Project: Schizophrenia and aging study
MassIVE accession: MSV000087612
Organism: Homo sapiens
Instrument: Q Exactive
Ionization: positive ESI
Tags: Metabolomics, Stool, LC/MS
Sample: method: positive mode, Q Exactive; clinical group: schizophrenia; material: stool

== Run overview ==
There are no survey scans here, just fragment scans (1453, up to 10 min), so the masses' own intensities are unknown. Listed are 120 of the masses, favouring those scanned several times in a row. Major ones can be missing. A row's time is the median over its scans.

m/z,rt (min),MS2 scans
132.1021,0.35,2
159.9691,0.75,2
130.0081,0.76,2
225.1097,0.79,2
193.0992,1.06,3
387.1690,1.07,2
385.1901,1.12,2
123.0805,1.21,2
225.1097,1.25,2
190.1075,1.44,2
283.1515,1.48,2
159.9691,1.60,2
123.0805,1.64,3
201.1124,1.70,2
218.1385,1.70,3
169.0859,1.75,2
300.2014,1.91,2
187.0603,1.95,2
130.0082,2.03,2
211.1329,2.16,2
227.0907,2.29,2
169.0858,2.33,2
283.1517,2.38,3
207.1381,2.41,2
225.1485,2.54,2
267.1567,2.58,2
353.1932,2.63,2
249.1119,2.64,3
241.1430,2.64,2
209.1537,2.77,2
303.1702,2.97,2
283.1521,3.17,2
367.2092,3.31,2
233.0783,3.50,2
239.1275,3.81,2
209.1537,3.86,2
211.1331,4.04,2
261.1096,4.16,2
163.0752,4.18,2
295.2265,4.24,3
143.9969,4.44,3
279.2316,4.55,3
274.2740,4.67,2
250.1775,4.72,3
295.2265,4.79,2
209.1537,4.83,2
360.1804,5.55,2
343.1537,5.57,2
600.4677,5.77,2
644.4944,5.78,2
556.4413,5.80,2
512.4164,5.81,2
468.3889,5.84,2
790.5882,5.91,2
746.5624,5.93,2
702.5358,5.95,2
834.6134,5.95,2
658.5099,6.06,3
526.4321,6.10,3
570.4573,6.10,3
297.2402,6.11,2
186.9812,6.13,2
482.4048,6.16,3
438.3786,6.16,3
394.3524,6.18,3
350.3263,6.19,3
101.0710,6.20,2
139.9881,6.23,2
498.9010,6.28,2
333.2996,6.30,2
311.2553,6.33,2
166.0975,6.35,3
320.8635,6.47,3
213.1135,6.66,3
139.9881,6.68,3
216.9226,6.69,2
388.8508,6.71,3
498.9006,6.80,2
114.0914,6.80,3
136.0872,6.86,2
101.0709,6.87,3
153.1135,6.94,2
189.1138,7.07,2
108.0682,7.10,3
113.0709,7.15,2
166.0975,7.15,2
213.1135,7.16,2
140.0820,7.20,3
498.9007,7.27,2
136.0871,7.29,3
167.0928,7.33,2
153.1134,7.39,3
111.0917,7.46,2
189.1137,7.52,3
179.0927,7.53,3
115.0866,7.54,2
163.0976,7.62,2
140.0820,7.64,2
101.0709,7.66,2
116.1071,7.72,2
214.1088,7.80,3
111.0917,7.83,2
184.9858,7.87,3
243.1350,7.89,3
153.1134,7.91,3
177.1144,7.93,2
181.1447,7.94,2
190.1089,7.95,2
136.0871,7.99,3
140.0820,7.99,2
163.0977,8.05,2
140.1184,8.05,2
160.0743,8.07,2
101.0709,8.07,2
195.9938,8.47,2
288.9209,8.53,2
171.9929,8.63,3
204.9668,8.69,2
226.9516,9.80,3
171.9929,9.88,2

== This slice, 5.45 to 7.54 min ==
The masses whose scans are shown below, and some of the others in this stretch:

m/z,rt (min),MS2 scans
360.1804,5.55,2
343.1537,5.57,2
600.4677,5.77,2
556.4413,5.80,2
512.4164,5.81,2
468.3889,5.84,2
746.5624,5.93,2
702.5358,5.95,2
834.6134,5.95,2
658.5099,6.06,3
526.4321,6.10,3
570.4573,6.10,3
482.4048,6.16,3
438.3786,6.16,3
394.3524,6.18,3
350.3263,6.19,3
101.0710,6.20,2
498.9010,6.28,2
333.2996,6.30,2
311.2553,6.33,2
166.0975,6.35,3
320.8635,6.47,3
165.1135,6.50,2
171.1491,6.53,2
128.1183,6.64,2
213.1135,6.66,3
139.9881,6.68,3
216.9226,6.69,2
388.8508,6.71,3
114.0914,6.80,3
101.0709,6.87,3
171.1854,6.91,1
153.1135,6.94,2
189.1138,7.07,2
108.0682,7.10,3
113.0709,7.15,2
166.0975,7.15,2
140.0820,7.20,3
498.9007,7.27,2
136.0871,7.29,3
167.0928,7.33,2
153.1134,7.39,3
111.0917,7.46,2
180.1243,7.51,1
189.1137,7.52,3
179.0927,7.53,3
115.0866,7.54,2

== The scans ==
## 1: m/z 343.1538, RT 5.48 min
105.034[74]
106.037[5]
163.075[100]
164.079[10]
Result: Ion formula C20H23O5+; adduct and structure open. Class: Benzene and substituted derivatives.
Fragment ions: m/z 105.034 C7H5O+; m/z 163.075 C10H11O2+

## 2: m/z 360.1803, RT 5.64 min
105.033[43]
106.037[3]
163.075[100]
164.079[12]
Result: [M+NH4]+ of C20H22O5; best candidate, uncertain: Di(propylene glycol) dibenzoate, CC(COCC(C)OC(=O)c1ccccc1)OC(=O)c1ccccc1. Class: Benzene and substituted derivatives.
Fragment ions: m/z 105.033 C7H5O+; m/z 163.075 C10H11O2+
Possible structures for C20H22O5 [M+NH4]+ (probability): Di(propylene glycol) dibenzoate, CC(COCC(C)OC(=O)c1ccccc1)OC(=O)c1ccccc1, p=63%; 2-(2-benzoyloxypropoxy)propyl benzoate, CC(COC(=O)c1ccccc1)OCC(C)OC(=O)c1ccccc1, p=14%; 2-(1-benzoyloxypropan-2-yloxy)propyl benzoate, CC(COC(=O)c1ccccc1)OC(C)COC(=O)c1ccccc1, p=6%; 3-(3-benzoyloxypropoxy)propyl benzoate, O=C(OCCCOCCCOC(=O)c1ccccc1)c1ccccc1, p=4%; something else, p=13%

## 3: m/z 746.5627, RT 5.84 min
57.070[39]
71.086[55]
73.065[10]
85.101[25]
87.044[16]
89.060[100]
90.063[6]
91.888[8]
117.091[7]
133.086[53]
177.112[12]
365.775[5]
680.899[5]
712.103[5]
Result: Ion C37H80NO13+, likely [M+NH4]+ of C37H76O13; structure open. Class: Organooxygen compounds.
Fragment ions: m/z 57.070 C4H9+; m/z 71.086 C5H11+; m/z 73.065 C4H9O+; m/z 85.101 C6H13+; m/z 87.044 C4H7O2+; m/z 89.060 C4H9O2+; m/z 117.091 C6H13O2+; m/z 133.086 C6H13O3+; m/z 177.112 C8H17O4+

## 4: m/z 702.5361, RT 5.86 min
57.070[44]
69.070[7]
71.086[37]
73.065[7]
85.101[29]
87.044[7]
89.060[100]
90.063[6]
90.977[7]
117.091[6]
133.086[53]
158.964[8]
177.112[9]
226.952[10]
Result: Ion C35H76NO12+, likely [M+NH4]+ of C35H72O12; structure open. Class: Organooxygen compounds.
Fragment ions: m/z 57.070 C4H9+; m/z 69.070 C5H9+; m/z 71.086 C5H11+; m/z 73.065 C4H9O+; m/z 85.101 C6H13+; m/z 87.044 C4H7O2+; m/z 89.060 C4H9O2+; m/z 117.091 C6H13O2+; m/z 133.086 C6H13O3+; m/z 177.112 C8H17O4+

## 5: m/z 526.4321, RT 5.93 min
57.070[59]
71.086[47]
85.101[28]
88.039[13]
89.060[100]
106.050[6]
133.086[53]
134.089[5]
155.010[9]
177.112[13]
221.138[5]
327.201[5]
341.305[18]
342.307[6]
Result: Ion C27H60NO8+, likely [M+NH4]+ of C27H56O8; structure open. Class: Organooxygen compounds.
Fragment ions: m/z 57.070 C4H9+; m/z 71.086 C5H11+; m/z 85.101 C6H13+; m/z 327.201 C14H31O8+

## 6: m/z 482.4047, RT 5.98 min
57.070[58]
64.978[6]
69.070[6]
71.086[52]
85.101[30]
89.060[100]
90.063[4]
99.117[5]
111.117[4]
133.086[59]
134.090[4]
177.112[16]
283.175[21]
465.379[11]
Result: Ion C25H56NO7+, likely [M+NH4]+ of C25H52O7; structure open. Class: Organooxygen compounds.
Fragment ions: m/z 57.070 C4H9+; m/z 69.070 C5H9+; m/z 71.086 C5H11+; m/z 85.101 C6H13+; m/z 99.117 C7H15+; m/z 111.117 C8H15+; m/z 283.175 C12H27O7+; m/z 465.379 C25H53O7+

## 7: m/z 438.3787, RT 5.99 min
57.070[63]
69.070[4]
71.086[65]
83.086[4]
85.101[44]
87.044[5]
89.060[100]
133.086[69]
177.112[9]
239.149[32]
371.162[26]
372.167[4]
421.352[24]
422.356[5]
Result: Ion C23H52NO6+, likely [M+NH4]+ of C23H48O6; structure open. Class: Organooxygen compounds.
Fragment ions: m/z 57.070 C4H9+; m/z 69.070 C5H9+; m/z 71.086 C5H11+; m/z 83.086 C6H11+; m/z 85.101 C6H13+; m/z 87.044 C4H7O2+; m/z 239.149 C10H23O6+; m/z 421.352 C23H49O6+

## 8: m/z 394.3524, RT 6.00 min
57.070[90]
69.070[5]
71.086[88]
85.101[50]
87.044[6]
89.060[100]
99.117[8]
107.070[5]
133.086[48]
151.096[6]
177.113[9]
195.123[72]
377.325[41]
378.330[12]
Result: Ion C21H48NO5+, likely [M+NH4]+ of C21H44O5; structure open. Class: Organooxygen compounds.
Fragment ions: m/z 57.070 C4H9+; m/z 69.070 C5H9+; m/z 71.086 C5H11+; m/z 85.101 C6H13+; m/z 87.044 C4H7O2+; m/z 99.117 C7H15+; m/z 107.070 C4H11O3+; m/z 151.096 C6H15O4+; m/z 195.123 C8H19O5+; m/z 377.325 C21H45O5+

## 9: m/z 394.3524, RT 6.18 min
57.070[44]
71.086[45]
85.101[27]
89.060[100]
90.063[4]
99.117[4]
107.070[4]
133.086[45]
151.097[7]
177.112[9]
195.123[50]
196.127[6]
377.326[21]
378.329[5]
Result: Ion C21H48NO5+, likely [M+NH4]+ of C21H44O5; structure open. Class: Organooxygen compounds.
Fragment ions: m/z 57.070 C4H9+; m/z 71.086 C5H11+; m/z 85.101 C6H13+; m/z 99.117 C7H15+; m/z 107.070 C4H11O3+; m/z 151.097 C6H15O4+; m/z 195.123 C8H19O5+; m/z 377.326 C21H45O5+

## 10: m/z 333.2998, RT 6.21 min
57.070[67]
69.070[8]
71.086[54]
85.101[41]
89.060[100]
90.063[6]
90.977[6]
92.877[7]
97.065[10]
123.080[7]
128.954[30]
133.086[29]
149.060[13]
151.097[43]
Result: Ion formula C19H41O4+; adduct and structure open. Class: Organooxygen compounds.
Fragment ions: m/z 57.070 C4H9+; m/z 69.070 C5H9+; m/z 71.086 C5H11+; m/z 85.101 C6H13+; m/z 97.065 C6H9O+; m/z 123.080 C8H11O+; m/z 151.097 C6H15O4+

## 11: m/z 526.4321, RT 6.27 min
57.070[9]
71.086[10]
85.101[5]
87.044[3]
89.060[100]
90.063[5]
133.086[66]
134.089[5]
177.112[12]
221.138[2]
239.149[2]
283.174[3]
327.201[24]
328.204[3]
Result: Ion C27H60NO8+, likely [M+NH4]+ of C27H56O8; structure open. Class: Organooxygen compounds.
Fragment ions: m/z 57.070 C4H9+; m/z 71.086 C5H11+; m/z 85.101 C6H13+; m/z 327.201 C14H31O8+
Possible structures for C27H56O8 [M+NH4]+ (probability): CCCCCCCCCCCCCOCCOCCOCCOCCOCCOCCOCCO, p=19%; CCCCCCCCCCCC(C)OCCOCCOCCOCCOCCOCCOCCO (in silico), p=10%; something else, p=71%

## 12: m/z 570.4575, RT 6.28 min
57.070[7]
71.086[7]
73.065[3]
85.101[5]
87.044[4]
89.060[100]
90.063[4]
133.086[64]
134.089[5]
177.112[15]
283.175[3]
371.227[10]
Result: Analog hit: Polidocanol | CCCCCCCCCCCCOCCOCCOCCOCCOCCOCCOCCOCCOCCO | [M+NH4]+ | delta -30.0106 | -CH2O. Formula C29H60O9, [M+NH4]+. The scaffold is a hypothesis.
Fragment ions: m/z 57.070 C4H9+; m/z 71.086 C5H11+; m/z 73.065 C4H9O+; m/z 85.101 C6H13+; m/z 87.044 C4H7O2+; m/z 89.060 C4H9O2+; m/z 133.086 C6H13O3+; m/z 177.112 C8H17O4+; m/z 283.175 C12H27O7+

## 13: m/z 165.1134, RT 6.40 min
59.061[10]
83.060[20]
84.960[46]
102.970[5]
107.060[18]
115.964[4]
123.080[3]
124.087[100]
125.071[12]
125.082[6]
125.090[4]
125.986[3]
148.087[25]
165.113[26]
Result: Ion formula C8H13N4+; adduct and structure open.
Fragment ions: m/z 59.061 C2H7N2+; m/z 83.060 C4H7N2+; m/z 107.060 C6H7N2+; m/z 124.087 C6H10N3+; m/z 125.082 C5H9N4+; m/z 148.087 C8H10N3+; m/z 165.113 precursor

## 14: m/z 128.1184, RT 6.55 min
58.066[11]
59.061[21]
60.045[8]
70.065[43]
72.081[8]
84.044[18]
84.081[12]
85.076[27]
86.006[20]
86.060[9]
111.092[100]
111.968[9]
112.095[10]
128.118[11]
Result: Ion C6H14N3+, likely [M+H]+ of C6H13N3; structure open.
Fragment ions: m/z 58.066 C3H8N+; m/z 59.061 C2H7N2+; m/z 70.065 C4H8N+; m/z 72.081 C4H10N+; m/z 84.081 C5H10N+; m/z 85.076 C4H9N2+; m/z 111.092 C6H11N2+; m/z 128.118 precursor

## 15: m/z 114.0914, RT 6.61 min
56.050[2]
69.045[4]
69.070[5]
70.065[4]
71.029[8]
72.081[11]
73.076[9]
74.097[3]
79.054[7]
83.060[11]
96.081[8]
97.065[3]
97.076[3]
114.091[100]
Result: Ion formula C6H12NO+; adduct and structure open.
Fragment ions: m/z 56.050 C3H6N+; m/z 69.070 C5H9+; m/z 70.065 C4H8N+; m/z 72.081 C4H10N+; m/z 79.054 C6H7+; m/z 96.081 C6H10N+; m/z 97.065 C6H9O+; m/z 114.091 precursor

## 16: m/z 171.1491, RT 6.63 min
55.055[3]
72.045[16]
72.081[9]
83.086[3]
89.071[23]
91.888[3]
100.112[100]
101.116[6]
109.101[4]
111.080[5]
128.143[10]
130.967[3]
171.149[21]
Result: Ion C9H19N2O+, likely [M+H]+ of C9H18N2O; structure open.
Fragment ions: m/z 72.045 C3H6NO+; m/z 72.081 C4H10N+; m/z 89.071 C3H9N2O+; m/z 100.112 C6H14N+; m/z 111.080 C7H11O+; m/z 128.143 C8H18N+; m/z 171.149 precursor
Possible structures for C9H18N2O [M+H]+ (probability): 3-amino-N-cyclohexylpropanamide, NCCC(=O)NC1CCCCC1, p=4%; 1-Cyclohexyl-3-ethylurea, CCNC(=O)NC1CCCCC1, p=4%; 2-amino-N-cyclohexylpropanamide, CC(N)C(=O)NC1CCCCC1, p=3%; something else, p=89%

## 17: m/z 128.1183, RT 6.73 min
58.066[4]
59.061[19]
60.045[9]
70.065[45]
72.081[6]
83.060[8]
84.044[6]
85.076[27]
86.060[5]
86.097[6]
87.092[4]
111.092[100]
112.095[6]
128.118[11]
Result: Ion formula C6H14N3+; adduct and structure open.
Fragment ions: m/z 59.061 C2H7N2+; m/z 70.065 C4H8N+; m/z 72.081 C4H10N+; m/z 83.060 C4H7N2+; m/z 85.076 C4H9N2+; m/z 86.097 C5H12N+; m/z 111.092 C6H11N2+; m/z 128.118 precursor
Possible structures for C6H13N3 [M+H]+ (probability): 2-(2-methyl-4,5-dihydroimidazol-1-yl)ethanamine, CC1=NCCN1CCN, p=10%; something else, p=90%

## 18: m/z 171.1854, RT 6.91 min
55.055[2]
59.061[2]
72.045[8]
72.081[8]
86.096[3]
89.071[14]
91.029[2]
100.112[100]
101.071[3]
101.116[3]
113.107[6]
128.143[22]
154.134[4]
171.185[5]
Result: Ion C10H23N2+, likely [M+H]+ of C10H22N2; structure open.
Fragment ions: m/z 72.081 C4H10N+; m/z 100.112 C6H14N+; m/z 113.107 C6H13N2+; m/z 128.143 C8H18N+; m/z 171.185 precursor

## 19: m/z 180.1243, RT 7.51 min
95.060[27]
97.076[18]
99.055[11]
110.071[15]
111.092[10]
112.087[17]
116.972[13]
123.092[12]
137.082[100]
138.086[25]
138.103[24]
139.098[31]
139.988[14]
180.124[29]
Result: Tentative composition C8H14N5+.
Fragment ions: m/z 95.060 C5H7N2+; m/z 97.076 C5H9N2+; m/z 110.071 C5H8N3+; m/z 111.092 C6H11N2+; m/z 112.087 C5H10N3+; m/z 123.092 C7H11N2+; m/z 137.082 C6H9N4+; m/z 138.103 C7H12N3+; m/z 139.098 C6H11N4+; m/z 180.124 precursor

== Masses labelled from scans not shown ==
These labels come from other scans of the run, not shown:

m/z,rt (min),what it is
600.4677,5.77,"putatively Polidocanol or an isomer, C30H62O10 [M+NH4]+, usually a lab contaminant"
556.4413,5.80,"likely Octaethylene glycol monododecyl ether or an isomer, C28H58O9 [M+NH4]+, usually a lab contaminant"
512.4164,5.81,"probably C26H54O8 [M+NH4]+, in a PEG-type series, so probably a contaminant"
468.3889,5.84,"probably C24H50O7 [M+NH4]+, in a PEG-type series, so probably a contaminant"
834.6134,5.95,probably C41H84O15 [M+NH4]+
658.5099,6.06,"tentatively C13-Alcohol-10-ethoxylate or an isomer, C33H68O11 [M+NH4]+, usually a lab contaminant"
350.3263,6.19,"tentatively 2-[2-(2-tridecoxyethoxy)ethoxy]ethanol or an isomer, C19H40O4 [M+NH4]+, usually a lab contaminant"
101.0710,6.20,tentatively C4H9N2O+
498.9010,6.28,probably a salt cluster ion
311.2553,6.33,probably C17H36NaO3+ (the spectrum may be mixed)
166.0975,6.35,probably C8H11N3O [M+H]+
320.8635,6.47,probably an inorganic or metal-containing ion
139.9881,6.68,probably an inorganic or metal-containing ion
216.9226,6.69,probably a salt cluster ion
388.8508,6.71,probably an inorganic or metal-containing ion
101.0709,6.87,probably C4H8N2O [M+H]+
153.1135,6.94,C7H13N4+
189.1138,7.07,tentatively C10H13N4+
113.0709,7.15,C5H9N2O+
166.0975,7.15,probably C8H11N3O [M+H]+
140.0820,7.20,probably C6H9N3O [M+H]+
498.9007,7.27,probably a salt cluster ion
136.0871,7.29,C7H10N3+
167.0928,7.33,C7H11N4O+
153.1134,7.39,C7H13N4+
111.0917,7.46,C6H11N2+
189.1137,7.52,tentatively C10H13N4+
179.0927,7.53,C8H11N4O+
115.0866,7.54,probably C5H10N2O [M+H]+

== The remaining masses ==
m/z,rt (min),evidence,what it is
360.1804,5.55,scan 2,"tentatively Di(propylene glycol) dibenzoate, C20H22O5 [M+NH4]+, usually a lab contaminant"
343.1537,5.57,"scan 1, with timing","probably [M+H]+ of the molecule that gives 360.1804 (tentatively Di(propylene glycol) dibenzoate), usually a lab contaminant"
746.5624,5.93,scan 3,probably C37H76O13 [M+NH4]+
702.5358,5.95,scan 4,probably C35H72O12 [M+NH4]+
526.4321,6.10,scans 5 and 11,"probably C27H56O8 [M+NH4]+, in a PEG-type series, so probably a contaminant"
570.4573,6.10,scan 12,"probably C29H60O9 [M+NH4]+, in a PEG-type series, so probably a contaminant"
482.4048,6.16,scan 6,"probably C25H52O7 [M+NH4]+, in a PEG-type series, so probably a contaminant"
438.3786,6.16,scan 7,"probably C23H48O6 [M+NH4]+, in a PEG-type series, so probably a contaminant"
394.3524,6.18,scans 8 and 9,"probably C21H44O5 [M+NH4]+, in a PEG-type series, so probably a contaminant"
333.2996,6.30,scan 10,C19H41O4+
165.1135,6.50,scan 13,C8H13N4+
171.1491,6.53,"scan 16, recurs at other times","probably C9H18N2O [M+H]+ (perhaps background, or a peak's tail)"
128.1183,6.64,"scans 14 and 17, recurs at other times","probably C6H13N3 [M+H]+ (perhaps background, or a peak's tail)"
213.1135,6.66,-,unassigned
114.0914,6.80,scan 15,C6H12NO+
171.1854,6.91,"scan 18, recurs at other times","probably C10H22N2 [M+H]+ (perhaps background, or a peak's tail)"
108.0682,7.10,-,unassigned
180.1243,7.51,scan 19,tentatively C8H14N5+

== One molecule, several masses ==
- At 5.55 min, 2 masses probably come from one molecule, tentatively Di(propylene glycol) dibenzoate (C20H22O5), usually a lab contaminant: 360.1804 [M+NH4]+ and 343.1537 [M+H]+.